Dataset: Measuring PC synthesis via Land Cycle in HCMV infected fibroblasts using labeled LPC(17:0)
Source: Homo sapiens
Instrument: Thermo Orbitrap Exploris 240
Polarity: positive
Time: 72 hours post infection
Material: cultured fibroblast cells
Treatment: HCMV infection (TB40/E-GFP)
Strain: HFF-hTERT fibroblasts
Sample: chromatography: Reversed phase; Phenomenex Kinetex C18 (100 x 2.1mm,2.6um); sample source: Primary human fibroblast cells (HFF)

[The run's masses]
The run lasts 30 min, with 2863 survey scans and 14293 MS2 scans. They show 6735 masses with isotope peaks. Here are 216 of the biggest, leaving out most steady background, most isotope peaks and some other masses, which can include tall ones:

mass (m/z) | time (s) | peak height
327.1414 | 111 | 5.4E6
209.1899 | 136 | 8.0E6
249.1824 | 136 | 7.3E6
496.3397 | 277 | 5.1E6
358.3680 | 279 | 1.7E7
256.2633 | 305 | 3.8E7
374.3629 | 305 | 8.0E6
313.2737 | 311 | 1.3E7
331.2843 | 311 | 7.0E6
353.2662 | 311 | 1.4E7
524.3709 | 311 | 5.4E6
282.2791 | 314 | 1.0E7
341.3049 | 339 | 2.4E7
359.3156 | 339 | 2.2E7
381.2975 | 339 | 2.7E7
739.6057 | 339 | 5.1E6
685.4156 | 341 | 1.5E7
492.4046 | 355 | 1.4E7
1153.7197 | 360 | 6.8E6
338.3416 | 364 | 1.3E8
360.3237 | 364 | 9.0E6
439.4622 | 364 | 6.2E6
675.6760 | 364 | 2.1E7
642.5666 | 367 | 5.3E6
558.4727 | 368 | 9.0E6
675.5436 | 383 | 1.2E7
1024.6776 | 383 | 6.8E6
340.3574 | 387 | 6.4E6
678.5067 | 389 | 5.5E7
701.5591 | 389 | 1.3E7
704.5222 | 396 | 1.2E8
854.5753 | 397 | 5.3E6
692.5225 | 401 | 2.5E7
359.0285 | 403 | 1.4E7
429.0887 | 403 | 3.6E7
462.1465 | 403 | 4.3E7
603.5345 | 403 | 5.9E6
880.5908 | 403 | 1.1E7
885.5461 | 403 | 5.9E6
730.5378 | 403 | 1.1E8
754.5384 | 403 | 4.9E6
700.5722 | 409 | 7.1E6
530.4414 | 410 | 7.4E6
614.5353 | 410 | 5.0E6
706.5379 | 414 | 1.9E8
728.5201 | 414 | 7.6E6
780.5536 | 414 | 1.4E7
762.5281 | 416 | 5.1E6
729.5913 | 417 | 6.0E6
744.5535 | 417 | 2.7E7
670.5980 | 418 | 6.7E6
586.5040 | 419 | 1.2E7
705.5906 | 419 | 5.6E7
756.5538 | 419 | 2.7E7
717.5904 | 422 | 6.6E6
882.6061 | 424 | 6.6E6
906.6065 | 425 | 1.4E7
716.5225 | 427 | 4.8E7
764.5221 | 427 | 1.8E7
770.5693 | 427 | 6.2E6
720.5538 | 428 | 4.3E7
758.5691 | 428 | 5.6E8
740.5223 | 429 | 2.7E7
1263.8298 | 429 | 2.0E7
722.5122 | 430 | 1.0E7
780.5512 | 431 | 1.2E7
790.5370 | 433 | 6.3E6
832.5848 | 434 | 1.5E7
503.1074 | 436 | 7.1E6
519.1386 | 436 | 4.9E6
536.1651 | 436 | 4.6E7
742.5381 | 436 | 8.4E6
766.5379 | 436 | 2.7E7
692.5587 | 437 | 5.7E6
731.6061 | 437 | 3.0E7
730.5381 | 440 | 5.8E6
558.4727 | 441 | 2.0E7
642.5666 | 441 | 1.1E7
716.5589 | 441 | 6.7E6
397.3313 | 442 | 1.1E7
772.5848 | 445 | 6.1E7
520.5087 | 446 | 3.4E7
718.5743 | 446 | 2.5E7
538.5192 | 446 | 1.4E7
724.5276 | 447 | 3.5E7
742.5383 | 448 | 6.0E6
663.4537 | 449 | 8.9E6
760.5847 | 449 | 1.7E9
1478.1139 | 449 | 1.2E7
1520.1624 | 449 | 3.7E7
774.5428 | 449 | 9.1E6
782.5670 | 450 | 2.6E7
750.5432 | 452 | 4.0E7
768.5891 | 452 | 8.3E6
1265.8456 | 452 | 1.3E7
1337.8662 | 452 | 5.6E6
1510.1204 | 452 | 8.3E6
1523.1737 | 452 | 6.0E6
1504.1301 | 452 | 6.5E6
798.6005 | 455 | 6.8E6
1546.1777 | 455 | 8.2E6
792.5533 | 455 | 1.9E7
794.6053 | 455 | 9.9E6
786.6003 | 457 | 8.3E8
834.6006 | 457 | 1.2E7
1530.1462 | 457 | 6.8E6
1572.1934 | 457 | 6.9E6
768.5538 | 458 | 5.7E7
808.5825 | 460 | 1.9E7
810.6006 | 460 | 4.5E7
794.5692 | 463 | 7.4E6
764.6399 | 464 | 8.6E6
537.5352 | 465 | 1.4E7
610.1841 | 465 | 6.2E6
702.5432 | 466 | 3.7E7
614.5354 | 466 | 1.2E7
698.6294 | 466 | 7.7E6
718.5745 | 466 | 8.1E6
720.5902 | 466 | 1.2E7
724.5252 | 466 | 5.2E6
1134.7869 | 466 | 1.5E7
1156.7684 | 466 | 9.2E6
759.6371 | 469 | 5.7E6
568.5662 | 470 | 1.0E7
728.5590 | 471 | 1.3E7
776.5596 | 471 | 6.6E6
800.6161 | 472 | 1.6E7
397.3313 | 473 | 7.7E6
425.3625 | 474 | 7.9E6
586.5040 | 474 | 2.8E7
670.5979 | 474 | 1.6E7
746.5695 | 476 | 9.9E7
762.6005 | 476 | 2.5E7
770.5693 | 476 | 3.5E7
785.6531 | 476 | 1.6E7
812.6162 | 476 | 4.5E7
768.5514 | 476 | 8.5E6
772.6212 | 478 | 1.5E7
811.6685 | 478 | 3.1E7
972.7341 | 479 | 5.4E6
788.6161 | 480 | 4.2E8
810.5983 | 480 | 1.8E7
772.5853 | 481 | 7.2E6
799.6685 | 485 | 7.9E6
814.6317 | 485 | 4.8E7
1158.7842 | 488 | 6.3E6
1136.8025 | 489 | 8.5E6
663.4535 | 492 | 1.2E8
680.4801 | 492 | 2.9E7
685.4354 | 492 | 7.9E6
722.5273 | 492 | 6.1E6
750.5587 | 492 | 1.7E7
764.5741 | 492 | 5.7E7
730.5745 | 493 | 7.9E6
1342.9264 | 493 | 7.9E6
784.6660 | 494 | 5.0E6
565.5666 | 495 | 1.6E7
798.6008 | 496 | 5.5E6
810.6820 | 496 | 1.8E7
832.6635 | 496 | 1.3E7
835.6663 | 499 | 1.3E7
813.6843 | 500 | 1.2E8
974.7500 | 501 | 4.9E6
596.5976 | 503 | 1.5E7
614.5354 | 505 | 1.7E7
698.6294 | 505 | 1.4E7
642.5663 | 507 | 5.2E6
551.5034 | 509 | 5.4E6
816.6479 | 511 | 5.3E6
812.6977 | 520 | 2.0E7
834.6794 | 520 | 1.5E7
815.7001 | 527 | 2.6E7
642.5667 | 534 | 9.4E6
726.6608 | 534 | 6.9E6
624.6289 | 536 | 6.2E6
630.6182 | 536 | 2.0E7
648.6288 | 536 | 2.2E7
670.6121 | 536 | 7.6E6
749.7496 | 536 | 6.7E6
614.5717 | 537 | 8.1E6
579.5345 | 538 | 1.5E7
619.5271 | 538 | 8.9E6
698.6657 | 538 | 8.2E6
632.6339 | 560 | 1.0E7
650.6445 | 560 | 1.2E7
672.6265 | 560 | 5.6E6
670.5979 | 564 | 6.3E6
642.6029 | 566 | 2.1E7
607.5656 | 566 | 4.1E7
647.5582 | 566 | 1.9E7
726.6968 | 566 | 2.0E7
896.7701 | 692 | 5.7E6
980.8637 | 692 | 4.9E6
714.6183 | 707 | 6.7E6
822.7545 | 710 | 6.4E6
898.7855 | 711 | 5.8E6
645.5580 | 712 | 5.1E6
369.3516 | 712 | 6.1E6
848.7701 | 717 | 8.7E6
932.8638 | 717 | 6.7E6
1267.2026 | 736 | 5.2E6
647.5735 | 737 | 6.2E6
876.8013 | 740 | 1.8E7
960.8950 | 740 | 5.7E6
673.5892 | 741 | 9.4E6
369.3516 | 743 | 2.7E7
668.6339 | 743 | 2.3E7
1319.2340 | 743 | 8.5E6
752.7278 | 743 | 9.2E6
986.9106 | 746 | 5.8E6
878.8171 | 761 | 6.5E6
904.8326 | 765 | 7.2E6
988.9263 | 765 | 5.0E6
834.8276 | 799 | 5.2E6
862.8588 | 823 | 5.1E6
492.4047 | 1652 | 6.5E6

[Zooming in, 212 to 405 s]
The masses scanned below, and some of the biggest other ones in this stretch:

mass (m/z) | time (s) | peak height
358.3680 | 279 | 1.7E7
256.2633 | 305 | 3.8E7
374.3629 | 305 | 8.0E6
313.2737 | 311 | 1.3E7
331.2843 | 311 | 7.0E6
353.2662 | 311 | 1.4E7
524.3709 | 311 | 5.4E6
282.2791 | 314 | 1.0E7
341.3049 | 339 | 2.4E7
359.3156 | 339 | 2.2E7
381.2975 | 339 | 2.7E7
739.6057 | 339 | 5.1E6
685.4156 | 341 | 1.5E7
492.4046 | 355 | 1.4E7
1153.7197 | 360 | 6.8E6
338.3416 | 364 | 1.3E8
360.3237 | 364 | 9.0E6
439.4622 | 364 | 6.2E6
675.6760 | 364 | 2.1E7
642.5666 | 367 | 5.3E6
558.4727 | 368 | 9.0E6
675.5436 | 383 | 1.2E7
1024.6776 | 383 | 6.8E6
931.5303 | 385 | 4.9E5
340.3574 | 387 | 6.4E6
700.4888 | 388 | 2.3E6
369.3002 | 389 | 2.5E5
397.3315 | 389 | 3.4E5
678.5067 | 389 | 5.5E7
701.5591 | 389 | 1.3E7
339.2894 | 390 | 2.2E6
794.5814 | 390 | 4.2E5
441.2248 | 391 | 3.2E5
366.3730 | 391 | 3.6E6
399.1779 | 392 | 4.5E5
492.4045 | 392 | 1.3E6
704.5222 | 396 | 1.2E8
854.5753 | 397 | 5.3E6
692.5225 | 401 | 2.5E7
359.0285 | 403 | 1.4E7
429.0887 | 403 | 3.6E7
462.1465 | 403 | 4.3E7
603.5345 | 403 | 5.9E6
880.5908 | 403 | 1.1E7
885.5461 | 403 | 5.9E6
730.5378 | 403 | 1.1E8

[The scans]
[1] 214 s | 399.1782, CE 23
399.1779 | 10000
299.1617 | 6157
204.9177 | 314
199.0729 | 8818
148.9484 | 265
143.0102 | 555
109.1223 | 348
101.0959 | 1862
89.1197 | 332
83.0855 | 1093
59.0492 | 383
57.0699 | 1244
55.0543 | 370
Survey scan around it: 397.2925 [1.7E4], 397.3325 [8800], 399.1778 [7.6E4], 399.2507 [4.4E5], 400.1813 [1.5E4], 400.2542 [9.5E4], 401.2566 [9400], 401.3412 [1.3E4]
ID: Tentative composition C21H28NaO6+. This scan alone may not settle the call. Estimated probability 0.70. The spectrum may be mixed.
Peak assignments: m/z 55.0543 C4H7+; m/z 57.0699 C4H9+; m/z 59.0492 C3H7O+; m/z 83.0855 C6H11+; m/z 101.0959 C6H13O+; m/z 143.0102 C7H4NaO2+; m/z 199.0729 C11H12NaO2+; m/z 299.1617 C17H24NaO3+; m/z 399.1779 C21H28NaO6+ precursor

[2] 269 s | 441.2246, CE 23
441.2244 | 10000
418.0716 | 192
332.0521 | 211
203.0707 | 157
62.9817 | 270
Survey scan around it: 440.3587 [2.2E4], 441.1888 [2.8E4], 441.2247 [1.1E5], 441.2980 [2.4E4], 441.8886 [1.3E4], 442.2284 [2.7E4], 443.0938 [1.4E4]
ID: Tentative composition C24H34NaO6+.

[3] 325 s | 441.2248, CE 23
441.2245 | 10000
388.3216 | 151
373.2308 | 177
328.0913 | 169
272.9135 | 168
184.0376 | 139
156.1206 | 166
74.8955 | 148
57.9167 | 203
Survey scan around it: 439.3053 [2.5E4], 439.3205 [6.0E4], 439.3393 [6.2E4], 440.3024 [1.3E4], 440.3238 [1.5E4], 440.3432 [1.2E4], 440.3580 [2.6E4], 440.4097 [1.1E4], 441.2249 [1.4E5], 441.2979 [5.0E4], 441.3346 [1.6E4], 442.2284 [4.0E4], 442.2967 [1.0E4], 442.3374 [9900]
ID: Tentative composition C24H34NaO6+. Another ion of the same compound would help confirm this.

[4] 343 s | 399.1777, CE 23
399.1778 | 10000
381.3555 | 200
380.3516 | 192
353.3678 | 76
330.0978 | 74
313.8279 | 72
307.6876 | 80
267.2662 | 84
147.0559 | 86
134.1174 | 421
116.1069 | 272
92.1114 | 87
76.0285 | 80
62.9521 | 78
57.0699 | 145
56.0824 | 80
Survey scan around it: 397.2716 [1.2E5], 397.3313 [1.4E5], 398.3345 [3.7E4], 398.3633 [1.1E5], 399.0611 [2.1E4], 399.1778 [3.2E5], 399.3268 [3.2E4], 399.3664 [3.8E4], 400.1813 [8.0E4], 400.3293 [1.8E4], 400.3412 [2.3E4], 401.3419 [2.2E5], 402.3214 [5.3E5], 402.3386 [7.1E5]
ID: Unknown.

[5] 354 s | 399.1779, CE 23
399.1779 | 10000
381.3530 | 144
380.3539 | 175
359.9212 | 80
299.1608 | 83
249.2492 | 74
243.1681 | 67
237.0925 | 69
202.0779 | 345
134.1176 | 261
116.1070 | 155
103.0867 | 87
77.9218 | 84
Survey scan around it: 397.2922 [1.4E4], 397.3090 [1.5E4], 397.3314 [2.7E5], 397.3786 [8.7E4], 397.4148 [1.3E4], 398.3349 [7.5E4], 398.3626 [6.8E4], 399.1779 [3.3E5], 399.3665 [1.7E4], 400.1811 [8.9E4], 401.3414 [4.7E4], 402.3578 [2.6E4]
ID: No annotation.

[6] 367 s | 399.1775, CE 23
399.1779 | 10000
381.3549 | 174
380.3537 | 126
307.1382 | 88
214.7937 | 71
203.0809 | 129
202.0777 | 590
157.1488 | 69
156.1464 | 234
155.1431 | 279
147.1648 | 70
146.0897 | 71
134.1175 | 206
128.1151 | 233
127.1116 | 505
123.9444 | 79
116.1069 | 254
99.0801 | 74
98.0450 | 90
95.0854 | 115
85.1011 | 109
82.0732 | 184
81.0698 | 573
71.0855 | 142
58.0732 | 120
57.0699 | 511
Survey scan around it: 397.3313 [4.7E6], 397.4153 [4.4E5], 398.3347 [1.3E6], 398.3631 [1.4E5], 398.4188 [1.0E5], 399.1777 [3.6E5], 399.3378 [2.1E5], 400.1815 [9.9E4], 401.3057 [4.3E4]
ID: No confident match or formula.

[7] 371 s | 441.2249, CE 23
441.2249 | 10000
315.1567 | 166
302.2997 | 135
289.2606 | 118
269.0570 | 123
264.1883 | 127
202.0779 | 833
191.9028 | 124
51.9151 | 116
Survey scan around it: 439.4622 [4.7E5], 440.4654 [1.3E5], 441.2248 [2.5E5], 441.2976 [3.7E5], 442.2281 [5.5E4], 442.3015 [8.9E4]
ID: Tentative composition C24H34NaO6+. This scan alone may not settle the call. Estimated probability 0.73. The spectrum may be mixed.
Peak assignments: m/z 202.0779 C16H10+•; m/z 315.1567 C17H24NaO4+; m/z 441.2249 C24H34NaO6+ precursor
Possible structures for C24H34O6 [M+Na]+ (probability): 0.21 COCC(Cc1ccc(OC)c(OC)c1)C(COC)Cc1ccc(OC)c(OC)c1; 0.79 not listed

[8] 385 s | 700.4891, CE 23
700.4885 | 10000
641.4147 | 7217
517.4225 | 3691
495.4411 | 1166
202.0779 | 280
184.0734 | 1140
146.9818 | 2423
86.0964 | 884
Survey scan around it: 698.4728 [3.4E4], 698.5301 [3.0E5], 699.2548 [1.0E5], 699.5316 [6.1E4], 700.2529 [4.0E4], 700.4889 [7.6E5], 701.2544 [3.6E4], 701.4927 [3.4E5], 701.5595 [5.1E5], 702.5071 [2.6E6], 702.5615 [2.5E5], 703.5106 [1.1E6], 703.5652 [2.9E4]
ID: [M+Na]+ of PC 28:0, C36H72NO8P; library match, given at the level the spectrum supports. Compound class: phosphatidylcholine.
Peak assignments: m/z 86.0964 C5H12N+; m/z 146.9818 C2H5NaO4P+; m/z 495.4411 C31H59O4+; m/z 517.4225 C31H58NaO4+; m/z 641.4147 C33H63NaO8P+; m/z 700.4885 C36H72NNaO8P+ precursor

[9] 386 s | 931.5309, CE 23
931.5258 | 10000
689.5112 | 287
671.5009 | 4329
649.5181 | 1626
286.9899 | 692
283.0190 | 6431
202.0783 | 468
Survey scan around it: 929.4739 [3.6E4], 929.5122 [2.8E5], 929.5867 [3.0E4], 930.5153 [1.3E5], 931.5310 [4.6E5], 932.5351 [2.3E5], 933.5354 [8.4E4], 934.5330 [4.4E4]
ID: Ion C49H81NaO13P+, likely [M+Na]+ of C49H81O13P; structure open. Estimated probability 0.96. Likely class: Glycerophospholipids.
Peak assignments: m/z 283.0190 C6H13NaO9P+; m/z 931.5258 C49H81NaO13P+ precursor

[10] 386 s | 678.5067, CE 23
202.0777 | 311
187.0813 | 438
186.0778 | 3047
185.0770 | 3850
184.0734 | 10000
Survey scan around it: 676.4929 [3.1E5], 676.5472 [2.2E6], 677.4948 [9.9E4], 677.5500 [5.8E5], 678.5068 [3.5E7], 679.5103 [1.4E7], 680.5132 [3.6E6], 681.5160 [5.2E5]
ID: Comes out with scan 8, and together they fit one molecule, C36H72NO8P, as [M+Na]+ there and [M+H]+ here. Fragments are those of a phosphatidylcholine. Mass fits PC 28:0, C36H72NO8P, as [M+H]+.
Peak assignments: m/z 184.0734 C5H15NO4P+

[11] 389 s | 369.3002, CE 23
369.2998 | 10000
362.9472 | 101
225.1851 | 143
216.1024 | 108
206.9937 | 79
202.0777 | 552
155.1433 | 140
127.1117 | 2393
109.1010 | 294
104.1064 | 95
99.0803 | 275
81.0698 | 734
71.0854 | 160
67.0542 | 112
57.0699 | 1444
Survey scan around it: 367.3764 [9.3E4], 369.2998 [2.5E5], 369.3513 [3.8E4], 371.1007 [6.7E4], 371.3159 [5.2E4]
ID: Ion formula C22H41O4+; adduct and structure open. Estimated probability 1.00. Likely class: Fatty Acyls. Possibly formed in the source.
Peak assignments: m/z 57.0699 C4H9+; m/z 67.0542 C5H7+; m/z 71.0854 C5H11+; m/z 81.0698 C6H9+; m/z 99.0803 C6H11O+; m/z 109.1010 C8H13+; m/z 127.1117 C8H15O+; m/z 155.1433 C10H19O+; m/z 225.1851 C14H25O2+; m/z 369.2998 C22H41O4+ precursor

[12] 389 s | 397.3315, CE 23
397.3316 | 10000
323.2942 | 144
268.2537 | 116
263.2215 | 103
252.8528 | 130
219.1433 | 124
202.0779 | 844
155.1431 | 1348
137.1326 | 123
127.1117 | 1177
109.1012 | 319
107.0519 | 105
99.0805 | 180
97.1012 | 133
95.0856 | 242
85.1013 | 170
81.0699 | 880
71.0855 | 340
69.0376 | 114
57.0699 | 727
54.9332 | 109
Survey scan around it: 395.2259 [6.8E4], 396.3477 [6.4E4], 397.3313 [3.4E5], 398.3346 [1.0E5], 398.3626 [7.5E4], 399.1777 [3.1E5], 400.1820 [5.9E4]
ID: Ion formula C24H45O4+; adduct and structure open. Possibly formed in the source. Estimated probability 0.99.
Peak assignments: m/z 57.0699 C4H9+; m/z 71.0855 C5H11+; m/z 81.0699 C6H9+; m/z 85.1013 C6H13+; m/z 95.0856 C7H11+; m/z 97.1012 C7H13+; m/z 99.0805 C6H11O+; m/z 109.1012 C8H13+; m/z 127.1117 C8H15O+; m/z 137.1326 C10H17+; m/z 155.1431 C10H19O+; m/z 263.2215 C14H31O4+; m/z 323.2942 C21H39O2+; m/z 397.3316 C24H45O4+ precursor

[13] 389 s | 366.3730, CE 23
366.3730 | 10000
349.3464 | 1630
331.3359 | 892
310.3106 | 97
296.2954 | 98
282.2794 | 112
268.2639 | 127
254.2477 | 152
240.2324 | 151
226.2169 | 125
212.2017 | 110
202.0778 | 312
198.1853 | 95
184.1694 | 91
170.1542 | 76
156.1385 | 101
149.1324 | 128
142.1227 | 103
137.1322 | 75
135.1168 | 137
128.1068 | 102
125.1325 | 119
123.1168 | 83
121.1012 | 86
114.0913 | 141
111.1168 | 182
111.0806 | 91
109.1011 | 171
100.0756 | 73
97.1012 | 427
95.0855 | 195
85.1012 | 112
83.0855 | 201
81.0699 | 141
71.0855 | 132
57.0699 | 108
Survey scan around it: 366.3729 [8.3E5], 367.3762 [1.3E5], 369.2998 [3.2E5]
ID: Ion formula C24H48NO+; adduct and structure open. Estimated probability 0.99.
Peak assignments: m/z 57.0699 C4H9+; m/z 71.0855 C5H11+; m/z 81.0699 C6H9+; m/z 83.0855 C6H11+; m/z 85.1012 C6H13+; m/z 95.0855 C7H11+; m/z 97.1012 C7H13+; m/z 100.0756 C5H10NO+; m/z 109.1011 C8H13+; m/z 111.0806 C7H11O+; m/z 111.1168 C8H15+; m/z 114.0913 C6H12NO+; m/z 121.1012 C9H13+; m/z 123.1168 C9H15+; m/z 125.1325 C9H17+; m/z 128.1068 C7H14NO+; m/z 135.1168 C10H15+; m/z 137.1322 C10H17+; m/z 142.1227 C8H16NO+; m/z 149.1324 C11H17+; m/z 156.1385 C9H18NO+; m/z 170.1542 C10H20NO+; m/z 184.1694 C11H22NO+; m/z 198.1853 C12H24NO+; m/z 212.2017 C13H26NO+; m/z 226.2169 C14H28NO+; m/z 240.2324 C15H30NO+; m/z 254.2477 C16H32NO+; m/z 268.2639 C17H34NO+; m/z 282.2794 C18H36NO+; m/z 296.2954 C19H38NO+; m/z 310.3106 C20H40NO+; m/z 331.3359 C24H43+; m/z 349.3464 C24H45O+; m/z 366.3730 C24H48NO+ precursor

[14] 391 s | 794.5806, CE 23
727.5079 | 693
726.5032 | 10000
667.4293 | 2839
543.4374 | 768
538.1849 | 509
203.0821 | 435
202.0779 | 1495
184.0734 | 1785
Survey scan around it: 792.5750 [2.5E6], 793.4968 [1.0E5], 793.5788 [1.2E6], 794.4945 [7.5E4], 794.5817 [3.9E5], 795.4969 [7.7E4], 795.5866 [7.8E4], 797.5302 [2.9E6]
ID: Tentative composition C42H83NO10P+. What was isolated is the M+2 isotope of that ion.

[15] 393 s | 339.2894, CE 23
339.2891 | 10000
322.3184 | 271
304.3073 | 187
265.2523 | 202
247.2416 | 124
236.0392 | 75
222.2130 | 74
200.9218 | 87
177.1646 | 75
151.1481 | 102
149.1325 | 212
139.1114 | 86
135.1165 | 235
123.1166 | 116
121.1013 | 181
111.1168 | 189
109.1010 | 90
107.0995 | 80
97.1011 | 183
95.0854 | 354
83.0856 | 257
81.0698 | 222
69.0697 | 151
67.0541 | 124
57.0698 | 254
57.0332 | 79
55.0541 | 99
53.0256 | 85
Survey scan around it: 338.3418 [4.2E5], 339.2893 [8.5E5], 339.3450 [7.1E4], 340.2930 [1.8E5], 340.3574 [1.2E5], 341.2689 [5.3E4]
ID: Ion C21H39O3+, likely [M+H-H2O]+ of C21H40O4; structure open. Estimated probability 0.91. Likely class: Glycerolipids.
Peak assignments: m/z 55.0541 C4H7+; m/z 57.0332 C3H5O+; m/z 57.0698 C4H9+; m/z 67.0541 C5H7+; m/z 69.0697 C5H9+; m/z 81.0698 C6H9+; m/z 83.0856 C6H11+; m/z 95.0854 C7H11+; m/z 97.1011 C7H13+; m/z 109.1010 C8H13+; m/z 111.1168 C8H15+; m/z 121.1013 C9H13+; m/z 123.1166 C9H15+; m/z 135.1165 C10H15+; m/z 139.1114 C9H15O+; m/z 149.1325 C11H17+; m/z 151.1481 C11H19+; m/z 177.1646 C13H21+; m/z 247.2416 C18H31+; m/z 265.2523 C18H33O+; m/z 339.2891 C21H39O3+ precursor

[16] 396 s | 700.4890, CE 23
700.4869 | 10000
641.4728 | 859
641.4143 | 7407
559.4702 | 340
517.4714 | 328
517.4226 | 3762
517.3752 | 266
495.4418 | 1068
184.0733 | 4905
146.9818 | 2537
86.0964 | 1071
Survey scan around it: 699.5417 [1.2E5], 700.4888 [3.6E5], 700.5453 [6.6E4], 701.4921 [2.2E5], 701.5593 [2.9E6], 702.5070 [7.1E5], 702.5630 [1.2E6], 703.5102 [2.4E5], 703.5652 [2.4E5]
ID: Level 3: C36H72NO8P | [M+Na]+ | PC 28:0 or isomer. Compound class: phosphatidylcholine.
Peak assignments: m/z 86.0964 C5H12N+; m/z 146.9818 C2H5NaO4P+; m/z 495.4418 C31H59O4+; m/z 517.4226 C31H58NaO4+; m/z 641.4143 C33H63NaO8P+; m/z 700.4869 C36H72NNaO8P+ precursor

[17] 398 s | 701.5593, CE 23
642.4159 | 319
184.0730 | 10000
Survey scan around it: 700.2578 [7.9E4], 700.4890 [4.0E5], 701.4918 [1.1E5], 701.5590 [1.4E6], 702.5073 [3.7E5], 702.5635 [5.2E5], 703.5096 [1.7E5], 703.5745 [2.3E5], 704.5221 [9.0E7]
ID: [M+H]+ of SM 34:2;O2, C39H77N2O6P (rule-based lipid annotation).
Peak assignments: m/z 184.0730 C5H15NO4P+

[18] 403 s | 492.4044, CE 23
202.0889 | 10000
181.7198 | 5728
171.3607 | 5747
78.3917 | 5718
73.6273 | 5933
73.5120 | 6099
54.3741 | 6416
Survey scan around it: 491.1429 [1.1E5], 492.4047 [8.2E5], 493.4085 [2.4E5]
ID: Tentative composition C30H54NO4+. This scan alone may not settle the call. Much of the strong signal is not assigned to this ion.

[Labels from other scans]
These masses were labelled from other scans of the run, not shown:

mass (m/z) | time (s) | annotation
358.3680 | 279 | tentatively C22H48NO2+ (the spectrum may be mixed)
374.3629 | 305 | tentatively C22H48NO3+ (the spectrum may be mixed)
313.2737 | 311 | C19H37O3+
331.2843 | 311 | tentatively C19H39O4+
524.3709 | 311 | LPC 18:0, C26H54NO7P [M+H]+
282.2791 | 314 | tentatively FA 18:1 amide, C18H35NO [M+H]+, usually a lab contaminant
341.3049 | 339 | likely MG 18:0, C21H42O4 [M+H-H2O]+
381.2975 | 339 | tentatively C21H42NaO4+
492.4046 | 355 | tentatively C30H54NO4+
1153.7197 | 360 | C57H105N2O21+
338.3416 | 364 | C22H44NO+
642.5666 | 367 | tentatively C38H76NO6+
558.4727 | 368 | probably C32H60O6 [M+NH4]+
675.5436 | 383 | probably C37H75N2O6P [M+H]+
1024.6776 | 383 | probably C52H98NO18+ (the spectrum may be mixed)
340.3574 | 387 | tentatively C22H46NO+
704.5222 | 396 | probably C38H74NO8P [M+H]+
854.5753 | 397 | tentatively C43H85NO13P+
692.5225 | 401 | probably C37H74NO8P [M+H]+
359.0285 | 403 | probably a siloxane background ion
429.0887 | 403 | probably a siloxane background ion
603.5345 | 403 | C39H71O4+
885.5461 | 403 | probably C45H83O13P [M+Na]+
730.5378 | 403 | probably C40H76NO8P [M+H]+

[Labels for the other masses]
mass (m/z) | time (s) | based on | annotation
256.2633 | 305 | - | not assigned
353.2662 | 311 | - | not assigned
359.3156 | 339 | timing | probably [M+H]+ of the molecule that gives 381.2975 (tentatively C21H42O4)
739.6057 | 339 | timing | probably [2M+Na]+ of the molecule that gives 341.3049 (likely MG 18:0)
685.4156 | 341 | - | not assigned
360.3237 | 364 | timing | probably [M+Na]+ of the molecule that gives 338.3416 (C22H43NO)
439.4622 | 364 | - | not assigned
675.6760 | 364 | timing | probably [2M+H]+ of the molecule that gives 338.3416 (C22H43NO)
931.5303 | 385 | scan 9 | probably C49H81O13P [M+Na]+
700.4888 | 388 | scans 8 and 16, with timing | probably [M+Na]+ of the molecule that gives 678.5067 (PC 28:0)
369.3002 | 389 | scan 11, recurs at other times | C22H41O4+ (perhaps background, or a peak's tail)
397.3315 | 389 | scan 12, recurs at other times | C24H45O4+ (perhaps background, or a peak's tail)
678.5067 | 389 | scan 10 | PC 28:0, C36H72NO8P [M+H]+
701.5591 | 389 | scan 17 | SM 34:2;O2, C39H77N2O6P [M+H]+
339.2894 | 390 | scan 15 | probably C21H40O4 [M+H-H2O]+
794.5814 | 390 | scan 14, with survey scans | probably an isotope peak of 792.5750
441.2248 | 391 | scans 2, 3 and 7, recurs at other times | tentatively C24H34NaO6+ (perhaps background, or a peak's tail)
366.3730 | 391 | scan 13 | C24H48NO+
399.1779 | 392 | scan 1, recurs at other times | tentatively C21H28NaO6+ (the spectrum may be mixed) (perhaps background, or a peak's tail)
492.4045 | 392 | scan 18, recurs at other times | tentatively C30H54NO4+ (the spectrum may be mixed) (perhaps background, or a peak's tail)
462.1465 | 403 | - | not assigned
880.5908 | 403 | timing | probably [M+NH4]+ of the molecule that gives 885.5461 (C45H83O13P)

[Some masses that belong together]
- At 339 s, 2 masses probably come from one molecule, likely MG 18:0 (C21H42O4): 341.3049 [M+H-H2O]+ and 739.6057 [2M+Na]+.
- At 339 s, 2 masses probably come from one molecule, C21H42O4: 381.2975 [M+Na]+ and 359.3156 [M+H]+.
- At 364 s, 3 masses probably come from one molecule, C22H43NO: 338.3416 [M+H]+, 360.3237 [M+Na]+ and 675.6760 [2M+H]+.
- At 389 s, 2 masses probably come from one molecule, PC 28:0 (C36H72NO8P): 678.5067 [M+H]+ and 700.4888 [M+Na]+.
- At 403 s, 2 masses probably come from one molecule, C45H83O13P: 885.5461 [M+Na]+ and 880.5908 [M+NH4]+.